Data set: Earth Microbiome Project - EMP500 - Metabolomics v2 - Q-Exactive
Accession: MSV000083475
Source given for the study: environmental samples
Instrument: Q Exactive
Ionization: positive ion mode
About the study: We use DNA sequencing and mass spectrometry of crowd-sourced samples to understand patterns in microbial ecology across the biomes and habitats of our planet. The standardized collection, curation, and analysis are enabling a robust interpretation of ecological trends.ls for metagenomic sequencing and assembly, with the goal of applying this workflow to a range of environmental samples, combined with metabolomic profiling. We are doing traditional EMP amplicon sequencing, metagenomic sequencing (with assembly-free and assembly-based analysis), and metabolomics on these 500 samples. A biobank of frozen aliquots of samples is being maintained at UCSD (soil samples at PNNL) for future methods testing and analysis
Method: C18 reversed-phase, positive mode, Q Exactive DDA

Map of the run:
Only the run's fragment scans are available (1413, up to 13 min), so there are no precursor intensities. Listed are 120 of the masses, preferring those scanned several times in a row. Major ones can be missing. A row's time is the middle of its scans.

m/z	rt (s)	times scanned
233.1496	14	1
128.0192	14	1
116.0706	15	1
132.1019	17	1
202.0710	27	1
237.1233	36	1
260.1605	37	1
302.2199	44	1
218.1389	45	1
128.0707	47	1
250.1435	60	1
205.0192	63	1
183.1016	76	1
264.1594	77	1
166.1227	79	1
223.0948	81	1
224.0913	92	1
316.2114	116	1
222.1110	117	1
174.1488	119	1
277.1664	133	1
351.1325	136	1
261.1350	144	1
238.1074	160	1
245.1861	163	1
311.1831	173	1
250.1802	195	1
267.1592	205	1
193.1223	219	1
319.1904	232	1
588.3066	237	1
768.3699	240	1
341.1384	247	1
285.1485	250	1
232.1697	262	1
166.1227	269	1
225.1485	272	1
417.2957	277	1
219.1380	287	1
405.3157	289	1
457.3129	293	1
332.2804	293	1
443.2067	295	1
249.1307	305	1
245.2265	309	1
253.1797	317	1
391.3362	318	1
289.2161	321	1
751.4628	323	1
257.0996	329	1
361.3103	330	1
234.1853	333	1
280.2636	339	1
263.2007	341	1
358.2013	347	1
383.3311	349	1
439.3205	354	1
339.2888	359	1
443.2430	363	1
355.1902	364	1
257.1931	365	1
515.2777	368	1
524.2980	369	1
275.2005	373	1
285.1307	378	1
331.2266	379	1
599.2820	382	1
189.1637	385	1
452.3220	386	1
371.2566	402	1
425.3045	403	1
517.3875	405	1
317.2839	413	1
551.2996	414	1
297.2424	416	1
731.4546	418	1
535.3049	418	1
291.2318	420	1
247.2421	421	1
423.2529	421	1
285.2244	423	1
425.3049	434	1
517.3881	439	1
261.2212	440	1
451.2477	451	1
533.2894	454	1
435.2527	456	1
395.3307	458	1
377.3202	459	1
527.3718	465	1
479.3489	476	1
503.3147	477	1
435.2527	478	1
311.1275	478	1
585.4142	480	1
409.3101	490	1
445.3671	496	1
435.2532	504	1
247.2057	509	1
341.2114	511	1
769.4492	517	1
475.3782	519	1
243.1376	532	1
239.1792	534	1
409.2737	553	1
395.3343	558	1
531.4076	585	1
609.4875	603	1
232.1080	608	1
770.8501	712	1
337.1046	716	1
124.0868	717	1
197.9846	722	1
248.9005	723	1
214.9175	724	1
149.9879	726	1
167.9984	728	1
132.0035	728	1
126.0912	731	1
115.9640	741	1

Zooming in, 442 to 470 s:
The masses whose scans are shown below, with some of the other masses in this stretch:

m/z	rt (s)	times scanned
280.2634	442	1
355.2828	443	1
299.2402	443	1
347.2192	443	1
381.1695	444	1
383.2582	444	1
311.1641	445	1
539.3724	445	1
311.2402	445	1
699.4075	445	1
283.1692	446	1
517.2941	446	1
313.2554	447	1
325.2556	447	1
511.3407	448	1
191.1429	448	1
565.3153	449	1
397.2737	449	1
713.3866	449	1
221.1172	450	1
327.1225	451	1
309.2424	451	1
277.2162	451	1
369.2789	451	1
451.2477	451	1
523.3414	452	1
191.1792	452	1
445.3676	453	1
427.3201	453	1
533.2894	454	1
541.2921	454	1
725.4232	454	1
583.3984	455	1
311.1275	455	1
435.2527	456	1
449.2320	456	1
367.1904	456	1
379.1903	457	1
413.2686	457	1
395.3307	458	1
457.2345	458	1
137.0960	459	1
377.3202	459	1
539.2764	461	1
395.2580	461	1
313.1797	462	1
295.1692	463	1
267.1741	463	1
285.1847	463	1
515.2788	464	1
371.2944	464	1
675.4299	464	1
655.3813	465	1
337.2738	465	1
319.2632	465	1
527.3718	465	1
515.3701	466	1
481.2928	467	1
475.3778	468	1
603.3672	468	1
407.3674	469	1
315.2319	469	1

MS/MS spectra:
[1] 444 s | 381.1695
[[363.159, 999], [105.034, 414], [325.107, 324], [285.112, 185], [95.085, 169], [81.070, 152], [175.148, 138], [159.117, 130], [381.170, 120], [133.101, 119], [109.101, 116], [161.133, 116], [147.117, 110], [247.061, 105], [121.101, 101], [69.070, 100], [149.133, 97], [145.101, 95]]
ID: Composition C23H25O5+; not identified further. Estimated probability 0.97.
Peak formulas, by exact mass: m/z 381.170 precursor; m/z 363.159 C23H23O4+ (loss of H2O); m/z 325.107 C19H17O5+ (loss of C4H8); m/z 285.112 C17H17O4+ (loss of C6H8O); m/z 247.061 C13H11O5+ (loss of C10H14); m/z 175.148 C13H19+; m/z 161.133 C12H17+; m/z 149.133 C11H17+; m/z 109.101 C8H13+; m/z 105.034 C7H5O+; m/z 95.085 C7H11+; m/z 81.070 C6H9+; m/z 69.070 C5H9+

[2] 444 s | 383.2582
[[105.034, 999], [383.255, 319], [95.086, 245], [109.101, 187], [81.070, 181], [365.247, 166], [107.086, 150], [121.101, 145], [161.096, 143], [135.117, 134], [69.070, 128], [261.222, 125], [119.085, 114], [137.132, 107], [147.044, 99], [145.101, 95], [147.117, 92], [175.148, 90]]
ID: Composition C25H35O3+; not identified further. Estimated probability 0.99.
Peak formulas, by exact mass: m/z 383.255 precursor; m/z 365.247 C25H33O2+ (loss of H2O); m/z 261.222 C18H29O+ (loss of C7H6O2); m/z 175.148 C13H19+; m/z 161.096 C11H13O+; m/z 147.044 C9H7O2+; m/z 137.132 C10H17+; m/z 119.085 C9H11+; m/z 109.101 C8H13+; m/z 107.086 C8H11+; m/z 105.034 C7H5O+; m/z 95.086 C7H11+; m/z 81.070 C6H9+; m/z 69.070 C5H9+

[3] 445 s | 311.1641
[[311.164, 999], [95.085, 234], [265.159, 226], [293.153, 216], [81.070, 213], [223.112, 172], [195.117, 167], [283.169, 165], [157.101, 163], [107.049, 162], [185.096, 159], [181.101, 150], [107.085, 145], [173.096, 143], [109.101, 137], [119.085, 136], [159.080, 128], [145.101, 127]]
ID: Composition C20H23O3+; not identified further. Estimated probability 1.00.
Peak formulas, by exact mass: m/z 311.164 precursor; m/z 293.153 C20H21O2+ (loss of H2O); m/z 283.169 C19H23O2+ (loss of CO); m/z 265.159 C19H21O+ (loss of CH2O2); m/z 223.112 C16H15O+ (loss of C4H8O2); m/z 195.117 C15H15+ (loss of C5H8O3); m/z 185.096 C13H13O+ (loss of C7H10O2); m/z 181.101 C14H13+ (loss of C6H10O3); m/z 173.096 C12H13O+ (loss of C8H10O2); m/z 159.080 C11H11O+ (loss of C9H12O2); m/z 157.101 C12H13+ (loss of C8H10O3); m/z 119.085 C9H11+ (loss of C11H12O3); m/z 109.101 C8H13+; m/z 107.085 C8H11+; m/z 107.049 C7H7O+; m/z 95.085 C7H11+; m/z 81.070 C6H9+

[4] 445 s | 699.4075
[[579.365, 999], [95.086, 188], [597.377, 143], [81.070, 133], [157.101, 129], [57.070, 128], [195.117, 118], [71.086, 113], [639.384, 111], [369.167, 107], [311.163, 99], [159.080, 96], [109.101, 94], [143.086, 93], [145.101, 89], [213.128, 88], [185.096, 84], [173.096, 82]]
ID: Likely formula C38H60O10 ([M+Na]+, ion C38H60NaO10+). Estimated probability 0.97. Likely class: Prenol lipids.
Peak formulas, by exact mass: m/z 579.365 C34H52NaO6+ (loss of C4H8O4); m/z 369.167 C20H26NaO5+; m/z 213.128 C15H17O+; m/z 195.117 C15H15+; m/z 185.096 C13H13O+; m/z 173.096 C12H13O+; m/z 159.080 C11H11O+; m/z 157.101 C12H13+; m/z 143.086 C11H11+; m/z 109.101 C8H13+; m/z 95.086 C7H11+; m/z 81.070 C6H9+; m/z 71.086 C5H11+; m/z 57.070 C4H9+

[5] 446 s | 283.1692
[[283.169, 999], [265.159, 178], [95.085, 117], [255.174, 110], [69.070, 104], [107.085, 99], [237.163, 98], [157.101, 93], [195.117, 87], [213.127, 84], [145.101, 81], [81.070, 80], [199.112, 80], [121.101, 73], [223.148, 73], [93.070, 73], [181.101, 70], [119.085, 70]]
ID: Composition C19H23O2+; not identified further. Estimated probability 1.00.
Peak formulas, by exact mass: m/z 283.169 precursor; m/z 265.159 C19H21O+ (loss of H2O); m/z 255.174 C18H23O+ (loss of CO); m/z 237.163 C18H21+ (loss of CH2O2); m/z 223.148 C17H19+ (loss of C2H4O2); m/z 213.127 C15H17O+ (loss of C4H6O); m/z 199.112 C14H15O+ (loss of C5H8O); m/z 195.117 C15H15+ (loss of C4H8O2); m/z 181.101 C14H13+ (loss of C5H10O2); m/z 157.101 C12H13+ (loss of C7H10O2); m/z 119.085 C9H11+ (loss of C10H12O2); m/z 107.085 C8H11+ (loss of C11H12O2); m/z 95.085 C7H11+ (loss of C12H12O2); m/z 93.070 C7H9+ (loss of C12H14O2); m/z 81.070 C6H9+; m/z 69.070 C5H9+

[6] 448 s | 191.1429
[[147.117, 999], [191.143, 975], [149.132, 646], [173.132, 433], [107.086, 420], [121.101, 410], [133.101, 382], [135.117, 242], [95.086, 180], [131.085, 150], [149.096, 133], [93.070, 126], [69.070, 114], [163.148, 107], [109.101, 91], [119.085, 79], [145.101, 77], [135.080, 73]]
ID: Composition C13H19O+; not identified further. Estimated probability 1.00.
Peak formulas, by exact mass: m/z 191.143 precursor; m/z 173.132 C13H17+ (loss of H2O); m/z 163.148 C12H19+ (loss of CO); m/z 149.132 C11H17+ (loss of C2H2O); m/z 149.096 C10H13O+ (loss of C3H6); m/z 135.080 C9H11O+ (loss of C4H8); m/z 131.085 C10H11+ (loss of C3H8O); m/z 119.085 C9H11+ (loss of C4H8O); m/z 109.101 C8H13+ (loss of C5H6O); m/z 107.086 C8H11+ (loss of C5H8O); m/z 95.086 C7H11+ (loss of C6H8O); m/z 93.070 C7H9+ (loss of C6H10O); m/z 69.070 C5H9+ (loss of C8H10O)

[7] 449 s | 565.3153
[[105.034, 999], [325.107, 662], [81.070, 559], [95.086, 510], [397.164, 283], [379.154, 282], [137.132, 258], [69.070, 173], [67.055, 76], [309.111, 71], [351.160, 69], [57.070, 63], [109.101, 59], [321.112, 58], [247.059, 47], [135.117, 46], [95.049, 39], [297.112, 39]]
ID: Best ion formula, uncertain: C34H45O7+. Estimated probability 0.80.
Peak formulas, by exact mass: m/z 397.164 C23H25O6+ (loss of C11H20O); m/z 379.154 C23H23O5+ (loss of C11H22O2); m/z 351.160 C22H23O4+; m/z 325.107 C19H17O5+; m/z 321.112 C20H17O4+; m/z 309.111 C19H17O4+; m/z 247.059 C13H11O5+; m/z 137.132 C10H17+; m/z 109.101 C8H13+; m/z 105.034 C7H5O+; m/z 95.086 C7H11+; m/z 81.070 C6H9+; m/z 69.070 C5H9+; m/z 67.055 C5H7+; m/z 57.070 C4H9+

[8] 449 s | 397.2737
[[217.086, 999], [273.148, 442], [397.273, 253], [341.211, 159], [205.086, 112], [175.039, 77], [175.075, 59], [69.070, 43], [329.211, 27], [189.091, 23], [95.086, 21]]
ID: Composition C26H37O3+; not identified further. Estimated probability 1.00.
Peak formulas, by exact mass: m/z 397.273 precursor; m/z 341.211 C22H29O3+ (loss of C4H8); m/z 273.148 C17H21O3+ (loss of C9H16); m/z 217.086 C13H13O3+ (loss of C13H24); m/z 205.086 C12H13O3+ (loss of C14H24); m/z 175.075 C11H11O2+; m/z 175.039 C10H7O3+; m/z 69.070 C5H9+

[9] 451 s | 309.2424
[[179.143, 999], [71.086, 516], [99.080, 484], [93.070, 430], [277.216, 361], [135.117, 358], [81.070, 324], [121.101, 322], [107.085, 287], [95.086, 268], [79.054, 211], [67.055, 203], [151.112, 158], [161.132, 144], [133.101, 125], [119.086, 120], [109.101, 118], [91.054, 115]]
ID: A weak lead: FA 18:3;O methyl ester, C19H32O3, [M+H]+. Estimated probability 0.65.
Peak formulas, by exact mass: m/z 277.216 C18H29O2+ (loss of CH4O); m/z 179.143 C12H19O+ (loss of C7H14O2); m/z 161.132 C12H17+ (loss of C7H16O3); m/z 151.112 C10H15O+ (loss of C9H18O2); m/z 119.086 C9H11+ (loss of C10H22O3); m/z 109.101 C8H13+; m/z 107.085 C8H11+; m/z 99.080 C6H11O+; m/z 95.086 C7H11+; m/z 93.070 C7H9+; m/z 91.054 C7H7+; m/z 81.070 C6H9+; m/z 79.054 C6H7+; m/z 71.086 C5H11+; m/z 67.055 C5H7+

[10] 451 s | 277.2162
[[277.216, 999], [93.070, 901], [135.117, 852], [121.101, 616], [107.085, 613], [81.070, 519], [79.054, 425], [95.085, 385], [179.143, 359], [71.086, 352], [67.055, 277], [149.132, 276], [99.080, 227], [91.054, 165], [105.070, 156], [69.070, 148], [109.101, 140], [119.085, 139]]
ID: Composition C18H29O2+; not identified further. May be an in-source fragment. Estimated probability 1.00.
Peak formulas, by exact mass: m/z 277.216 precursor; m/z 179.143 C12H19O+ (loss of C6H10O); m/z 149.132 C11H17+ (loss of C7H12O2); m/z 119.085 C9H11+ (loss of C9H18O2); m/z 109.101 C8H13+ (loss of C10H16O2); m/z 107.085 C8H11+ (loss of C10H18O2); m/z 105.070 C8H9+ (loss of C10H20O2); m/z 99.080 C6H11O+ (loss of C12H18O); m/z 95.085 C7H11+ (loss of C11H18O2); m/z 93.070 C7H9+ (loss of C11H20O2); m/z 91.054 C7H7+ (loss of C11H22O2); m/z 81.070 C6H9+ (loss of C12H20O2); m/z 79.054 C6H7+ (loss of C12H22O2); m/z 71.086 C5H11+; m/z 69.070 C5H9+; m/z 67.055 C5H7+

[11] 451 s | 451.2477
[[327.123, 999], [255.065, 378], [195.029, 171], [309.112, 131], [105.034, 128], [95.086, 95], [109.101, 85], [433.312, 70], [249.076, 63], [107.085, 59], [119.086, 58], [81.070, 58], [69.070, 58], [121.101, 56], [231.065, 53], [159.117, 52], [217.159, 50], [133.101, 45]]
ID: Likely formula C28H34O5 ([M+H]+, ion C28H35O5+). Estimated probability 0.72. Likely class: Benzene and substituted derivatives.
Peak formulas, by exact mass: m/z 327.123 C19H19O5+ (loss of C9H16); m/z 309.112 C19H17O4+ (loss of C9H18O); m/z 255.065 C15H11O4+ (loss of C13H24O); m/z 249.076 C13H13O5+; m/z 231.065 C13H11O4+; m/z 217.159 C15H21O+; m/z 195.029 C9H7O5+; m/z 119.086 C9H11+; m/z 109.101 C8H13+; m/z 107.085 C8H11+; m/z 105.034 C7H5O+; m/z 95.086 C7H11+; m/z 81.070 C6H9+; m/z 69.070 C5H9+

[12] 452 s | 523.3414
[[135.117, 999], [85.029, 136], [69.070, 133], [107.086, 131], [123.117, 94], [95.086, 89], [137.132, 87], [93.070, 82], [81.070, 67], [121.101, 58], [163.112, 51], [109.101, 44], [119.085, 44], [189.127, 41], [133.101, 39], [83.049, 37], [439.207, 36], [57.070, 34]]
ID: Best ion formula, uncertain: C33H47O5+. Estimated probability 0.65.
Peak formulas, by exact mass: m/z 189.127 C13H17O+; m/z 163.112 C11H15O+; m/z 137.132 C10H17+; m/z 123.117 C9H15+; m/z 119.085 C9H11+; m/z 109.101 C8H13+; m/z 107.086 C8H11+; m/z 95.086 C7H11+; m/z 93.070 C7H9+; m/z 85.029 C4H5O2+; m/z 81.070 C6H9+; m/z 69.070 C5H9+

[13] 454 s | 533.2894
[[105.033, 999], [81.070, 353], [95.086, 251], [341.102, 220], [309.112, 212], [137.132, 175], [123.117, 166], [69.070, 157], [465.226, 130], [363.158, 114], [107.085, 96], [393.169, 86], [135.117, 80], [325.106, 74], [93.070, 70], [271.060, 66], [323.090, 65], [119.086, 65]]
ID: Composition C33H41O6+; not identified further. Estimated probability 0.97.
Peak formulas, by exact mass: m/z 465.226 C28H33O6+ (loss of C5H8); m/z 393.169 C24H25O5+ (loss of C9H16O); m/z 363.158 C23H23O4+ (loss of C10H18O2); m/z 341.102 C19H17O6+ (loss of C14H24); m/z 325.106 C19H17O5+; m/z 309.112 C19H17O4+; m/z 271.060 C15H11O5+; m/z 137.132 C10H17+; m/z 123.117 C9H15+; m/z 119.086 C9H11+; m/z 107.085 C8H11+; m/z 105.033 C7H5O+; m/z 95.086 C7H11+; m/z 93.070 C7H9+; m/z 81.070 C6H9+; m/z 69.070 C5H9+

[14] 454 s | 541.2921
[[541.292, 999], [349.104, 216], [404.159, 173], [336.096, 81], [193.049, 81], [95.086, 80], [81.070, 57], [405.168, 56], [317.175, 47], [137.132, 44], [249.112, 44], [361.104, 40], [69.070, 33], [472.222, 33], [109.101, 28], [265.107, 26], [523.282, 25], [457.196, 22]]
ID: Best ion formula, uncertain: C33H42NaO5+. Estimated probability 0.53.
Peak formulas, by exact mass: m/z 541.292 precursor; m/z 523.282 C33H40NaO4+ (loss of H2O); m/z 472.222 C28H33NaO5+•; m/z 405.168 C23H26NaO5+ (loss of C10H16); m/z 404.159 C23H25NaO5+•; m/z 361.104 C20H18NaO5+ (loss of C13H24); m/z 349.104 C19H18NaO5+ (loss of C14H24); m/z 336.096 C18H17NaO5+•; m/z 317.175 C19H25O4+; m/z 265.107 C14H17O5+; m/z 249.112 C14H17O4+; m/z 193.049 C10H9O4+; m/z 137.132 C10H17+; m/z 109.101 C8H13+; m/z 95.086 C7H11+; m/z 81.070 C6H9+; m/z 69.070 C5H9+
Candidates for C33H42O5 [M+Na]+, with the chance of each: Hypercalin B, C=C(C)C1CCC(C)(O)C1CC1=C(O)C(=C(O)c2ccccc2)C(=O)C(CC=C(C)C)(CC=C(C)C)C1=O, p=0.21; CC(C)=CCC1=C(O)C2(CC=C(C)C)C(=O)C(C(=O)c3cccc(O)c3)(CC(CC=C(C)C)C2(C)C)C1=O, p=0.04; other, p=0.75

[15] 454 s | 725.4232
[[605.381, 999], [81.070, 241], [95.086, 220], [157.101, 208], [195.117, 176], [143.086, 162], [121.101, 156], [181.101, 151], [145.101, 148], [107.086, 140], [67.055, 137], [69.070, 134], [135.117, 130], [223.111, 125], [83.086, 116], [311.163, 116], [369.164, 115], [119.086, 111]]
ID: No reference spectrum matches. Ranked ion formulas (unconfirmed): C40H62NaO10+ 0.19. By mass alone: 157.101 C12H13+, 143.086 C11H11+, 119.086 C9H11+, 107.086 C8H11+, 95.086 C7H11+, 83.086 C6H11+, 81.070 C6H9+, 69.070 C5H9+, 67.055 C5H7+.

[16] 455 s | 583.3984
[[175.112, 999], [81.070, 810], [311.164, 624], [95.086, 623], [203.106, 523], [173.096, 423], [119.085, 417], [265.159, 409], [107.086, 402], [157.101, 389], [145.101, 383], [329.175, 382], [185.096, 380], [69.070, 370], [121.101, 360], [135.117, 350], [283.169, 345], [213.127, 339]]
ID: Likely formula C36H54O6 ([M+H]+, ion C36H55O6+). Estimated probability 0.78.
Peak formulas, by exact mass: m/z 329.175 C20H25O4+; m/z 311.164 C20H23O3+; m/z 283.169 C19H23O2+; m/z 265.159 C19H21O+; m/z 213.127 C15H17O+; m/z 203.106 C13H15O2+; m/z 185.096 C13H13O+; m/z 175.112 C12H15O+; m/z 173.096 C12H13O+; m/z 157.101 C12H13+; m/z 119.085 C9H11+; m/z 107.086 C8H11+; m/z 95.086 C7H11+; m/z 81.070 C6H9+; m/z 69.070 C5H9+

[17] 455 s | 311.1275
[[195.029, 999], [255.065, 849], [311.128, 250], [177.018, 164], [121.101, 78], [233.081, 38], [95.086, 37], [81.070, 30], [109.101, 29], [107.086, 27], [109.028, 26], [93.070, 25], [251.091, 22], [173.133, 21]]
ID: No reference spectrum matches. No formula scored well. Losses from the precursor: C4H8 to 255.065.

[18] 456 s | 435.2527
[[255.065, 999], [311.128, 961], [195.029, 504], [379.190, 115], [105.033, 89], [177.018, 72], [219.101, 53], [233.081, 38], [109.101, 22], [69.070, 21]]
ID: Likely formula C28H34O4 ([M+H]+, ion C28H35O4+). Estimated probability 0.72. Likely class: Benzene and substituted derivatives.
Peak formulas, by exact mass: m/z 379.190 C24H27O4+ (loss of C4H8); m/z 311.128 C19H19O4+ (loss of C9H16); m/z 255.065 C15H11O4+ (loss of C13H24); m/z 219.101 C13H15O3+; m/z 177.018 C9H5O4+; m/z 105.033 C7H5O+

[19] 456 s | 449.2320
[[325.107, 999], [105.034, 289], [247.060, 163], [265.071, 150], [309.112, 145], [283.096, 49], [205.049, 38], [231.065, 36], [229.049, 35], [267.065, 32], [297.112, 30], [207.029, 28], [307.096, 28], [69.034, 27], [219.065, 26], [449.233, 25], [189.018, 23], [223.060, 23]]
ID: Best ion formula, uncertain: C28H33O5+. Estimated probability 0.80.
Peak formulas, by exact mass: m/z 449.233 precursor; m/z 325.107 C19H17O5+ (loss of C9H16); m/z 309.112 C19H17O4+ (loss of C9H16O); m/z 283.096 C17H15O4+ (loss of C11H18O); m/z 247.060 C13H11O5+; m/z 105.034 C7H5O+

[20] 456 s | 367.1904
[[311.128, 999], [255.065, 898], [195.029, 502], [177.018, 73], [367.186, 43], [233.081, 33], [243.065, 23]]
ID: Tentatively Clusiaphenone B, CC(C)=CCc1c(O)c(CC=C(C)C)c(O)c(C(=O)c2ccccc2)c1O or a related isomer (C23H26O4, [M+H]+). Estimated probability 0.50. Likely class: Benzene and substituted derivatives.
Peak formulas, by exact mass: m/z 367.186 precursor; m/z 311.128 C19H19O4+ (loss of C4H8); m/z 255.065 C15H11O4+ (loss of C8H16); m/z 177.018 C9H5O4+ (loss of C14H22)
Candidates for C23H26O4 [M+H]+, with the chance of each: Clusiaphenone B, CC(C)=CCc1c(O)c(CC=C(C)C)c(O)c(C(=O)c2ccccc2)c1O, p=0.30; other, p=0.70

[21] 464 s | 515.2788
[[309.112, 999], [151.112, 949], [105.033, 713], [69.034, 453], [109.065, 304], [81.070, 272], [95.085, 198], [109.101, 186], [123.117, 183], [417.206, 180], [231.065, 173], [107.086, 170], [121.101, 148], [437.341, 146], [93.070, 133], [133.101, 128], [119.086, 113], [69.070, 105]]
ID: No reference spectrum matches. Ranked ion formulas (unconfirmed): C33H39O5+ 0.78. Assuming C33H39O5+: fragment formulas: 417.206 C27H29O4+, 309.112 C19H17O4+, 231.065 C13H11O4+, 151.112 C10H15O+, 123.117 C9H15+, 119.086 C9H11+, 109.101 C8H13+, 109.065 C7H9O+, 107.086 C8H11+, 105.033 C7H5O+, 95.085 C7H11+, 93.070 C7H9+, 81.070 C6H9+, 69.070 C5H9+, 69.034 C4H5O+.

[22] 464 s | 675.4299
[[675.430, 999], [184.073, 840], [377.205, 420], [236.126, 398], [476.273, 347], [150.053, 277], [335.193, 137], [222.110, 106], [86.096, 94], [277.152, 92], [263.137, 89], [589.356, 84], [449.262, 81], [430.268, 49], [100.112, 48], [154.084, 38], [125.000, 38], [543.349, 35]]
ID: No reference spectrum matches. Ranked ion formulas (unconfirmed): C34H60N4NaO8+ 0.30. By mass alone: 100.112 C6H14N+, 86.096 C5H12N+.

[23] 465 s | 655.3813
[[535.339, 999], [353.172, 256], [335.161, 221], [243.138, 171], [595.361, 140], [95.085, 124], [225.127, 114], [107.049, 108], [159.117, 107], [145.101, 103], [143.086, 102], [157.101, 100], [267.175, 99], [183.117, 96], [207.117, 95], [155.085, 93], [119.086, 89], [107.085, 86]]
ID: Likely formula C36H56O9 ([M+Na]+, ion C36H56NaO9+). Estimated probability 0.99. Likely class: Prenol lipids.
Peak formulas, by exact mass: m/z 595.361 C34H52NaO7+ (loss of C2H4O2); m/z 535.339 C32H48NaO5+ (loss of C4H8O4); m/z 353.172 C20H26NaO4+; m/z 335.161 C20H24NaO3+; m/z 267.175 C19H23O+; m/z 243.138 C16H19O2+; m/z 225.127 C16H17O+; m/z 207.117 C16H15+; m/z 183.117 C14H15+; m/z 157.101 C12H13+; m/z 155.085 C12H11+; m/z 143.086 C11H11+; m/z 119.086 C9H11+; m/z 107.085 C8H11+; m/z 107.049 C7H7O+; m/z 95.085 C7H11+

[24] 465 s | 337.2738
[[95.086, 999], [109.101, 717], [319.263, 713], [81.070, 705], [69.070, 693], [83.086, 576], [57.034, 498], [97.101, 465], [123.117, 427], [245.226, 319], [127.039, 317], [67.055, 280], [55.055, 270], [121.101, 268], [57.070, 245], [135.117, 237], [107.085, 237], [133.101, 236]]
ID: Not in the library, but it fragments like FA 18:2 offset by +56.0262 = +C3H4O. (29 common, 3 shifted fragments) That gives C21H36O3 ([M+H]+). The scaffold is a hypothesis.
Peak formulas, by exact mass: m/z 319.263 C21H35O2+ (loss of H2O); m/z 245.226 C18H29+ (loss of C3H8O3); m/z 123.117 C9H15+; m/z 109.101 C8H13+; m/z 107.085 C8H11+; m/z 97.101 C7H13+; m/z 95.086 C7H11+; m/z 83.086 C6H11+; m/z 81.070 C6H9+; m/z 69.070 C5H9+; m/z 67.055 C5H7+; m/z 57.070 C4H9+

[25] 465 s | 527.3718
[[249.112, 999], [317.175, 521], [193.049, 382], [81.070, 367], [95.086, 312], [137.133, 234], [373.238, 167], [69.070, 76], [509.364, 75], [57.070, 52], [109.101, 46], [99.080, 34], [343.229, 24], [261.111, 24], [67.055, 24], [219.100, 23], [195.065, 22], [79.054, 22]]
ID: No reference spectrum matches. Ranked ion formulas (unconfirmed): C33H51O5+ 0.80. Assuming C33H51O5+: fragment formulas: 509.364 C33H49O4+, 373.238 C23H33O4+, 317.175 C19H25O4+, 249.112 C14H17O4+, 193.049 C10H9O4+, 137.133 C10H17+, 109.101 C8H13+, 95.086 C7H11+, 81.070 C6H9+, 69.070 C5H9+, 57.070 C4H9+.

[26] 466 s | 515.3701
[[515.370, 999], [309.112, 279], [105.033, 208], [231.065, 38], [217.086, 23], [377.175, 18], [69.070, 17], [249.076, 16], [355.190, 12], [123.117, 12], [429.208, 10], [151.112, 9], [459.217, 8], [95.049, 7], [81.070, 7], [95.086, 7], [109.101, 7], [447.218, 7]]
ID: Best ion formula, uncertain: C30H52NaO5+. This ion alone may not settle the call.

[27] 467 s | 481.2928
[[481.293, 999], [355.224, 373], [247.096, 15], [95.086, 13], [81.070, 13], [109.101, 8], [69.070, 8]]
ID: Likely formula C28H42O5 ([M+Na]+, ion C28H42NaO5+). Estimated probability 0.93.
Peak formulas, by exact mass: m/z 481.293 precursor; m/z 355.224 C21H32NaO3+ (loss of C7H10O2); m/z 247.096 C14H15O4+

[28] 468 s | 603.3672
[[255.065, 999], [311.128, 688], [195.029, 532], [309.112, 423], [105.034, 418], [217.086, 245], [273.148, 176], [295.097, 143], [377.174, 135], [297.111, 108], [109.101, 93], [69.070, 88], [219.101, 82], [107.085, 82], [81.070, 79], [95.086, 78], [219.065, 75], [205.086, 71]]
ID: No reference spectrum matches. Ranked ion formulas (unconfirmed): C38H51O6+ 0.74. Top candidate: [M+H]+ of C38H50O6. Assuming C38H51O6+: assigned ions: 377.174 C24H25O4+, 311.128 C19H19O4+, 309.112 C19H17O4+, 297.111 C18H17O4+, 295.097 C18H15O4+, 273.148 C17H21O3+, 255.065 C15H11O4+, 219.101 C13H15O3+, 219.065 C12H11O4+, 217.086 C13H13O3+, 205.086 C12H13O3+, 195.029 C9H7O5+, 109.101 C8H13+, 107.085 C8H11+, 105.034 C7H5O+, 95.086 C7H11+, 81.070 C6H9+, 69.070 C5H9+.

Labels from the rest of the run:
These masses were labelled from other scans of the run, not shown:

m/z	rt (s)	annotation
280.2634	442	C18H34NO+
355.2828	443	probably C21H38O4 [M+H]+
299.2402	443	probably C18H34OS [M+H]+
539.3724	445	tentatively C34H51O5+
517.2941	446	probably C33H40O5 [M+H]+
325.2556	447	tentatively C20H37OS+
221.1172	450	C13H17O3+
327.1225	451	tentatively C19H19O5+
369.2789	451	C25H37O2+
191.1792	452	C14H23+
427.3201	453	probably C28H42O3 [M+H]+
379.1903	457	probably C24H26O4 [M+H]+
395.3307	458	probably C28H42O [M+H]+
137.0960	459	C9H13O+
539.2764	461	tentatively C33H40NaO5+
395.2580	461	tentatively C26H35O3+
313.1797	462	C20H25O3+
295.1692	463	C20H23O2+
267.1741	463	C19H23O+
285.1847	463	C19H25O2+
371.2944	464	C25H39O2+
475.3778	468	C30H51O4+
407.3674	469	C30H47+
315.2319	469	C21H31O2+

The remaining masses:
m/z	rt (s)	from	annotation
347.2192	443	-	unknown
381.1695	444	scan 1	C23H25O5+
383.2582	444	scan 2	C25H35O3+
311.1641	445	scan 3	C20H23O3+
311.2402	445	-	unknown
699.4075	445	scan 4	probably C38H60O10 [M+Na]+
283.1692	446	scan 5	C19H23O2+
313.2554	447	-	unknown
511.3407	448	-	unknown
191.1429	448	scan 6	C13H19O+
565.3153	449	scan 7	tentatively C34H45O7+
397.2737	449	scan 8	C26H37O3+
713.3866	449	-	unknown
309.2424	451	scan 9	tentatively FA 18:3;O methyl ester, C19H32O3 [M+H]+
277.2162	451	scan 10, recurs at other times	C18H29O2+ (perhaps background, or a peak's tail)
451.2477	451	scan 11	probably C28H34O5 [M+H]+
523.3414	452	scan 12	tentatively C33H47O5+
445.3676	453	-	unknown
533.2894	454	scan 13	C33H41O6+
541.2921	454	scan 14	tentatively C33H42NaO5+
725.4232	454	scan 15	unknown
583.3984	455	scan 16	probably C36H54O6 [M+H]+
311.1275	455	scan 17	unknown
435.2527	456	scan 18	probably C28H34O4 [M+H]+
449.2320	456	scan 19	tentatively C28H33O5+
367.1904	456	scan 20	tentatively Clusiaphenone B or an isomer, C23H26O4 [M+H]+
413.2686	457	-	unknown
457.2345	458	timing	probably [M+Na]+ of the molecule that gives 435.2527 (C28H34O4)
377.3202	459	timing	probably [M+H-H2O]+ of the molecule that gives 395.3307 (C28H42O)
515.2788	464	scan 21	unknown
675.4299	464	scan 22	unknown
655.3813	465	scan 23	probably C36H56O9 [M+Na]+
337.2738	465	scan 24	probably C21H36O3 [M+H]+
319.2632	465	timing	probably [M+H-H2O]+ of the molecule that gives 337.2738 (C21H36O3)
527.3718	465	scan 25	unknown
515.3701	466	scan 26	tentatively C30H52NaO5+
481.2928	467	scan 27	probably C28H42O5 [M+Na]+
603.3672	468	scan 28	unknown

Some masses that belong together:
- At 456 s, 2 masses probably come from one molecule, C28H34O4: 435.2527 [M+H]+ and 457.2345 [M+Na]+.
- At 458 s, 2 masses probably come from one molecule, C28H42O: 395.3307 [M+H]+ and 377.3202 [M+H-H2O]+.
- At 465 s, 2 masses probably come from one molecule, C21H36O3: 337.2738 [M+H]+ and 319.2632 [M+H-H2O]+.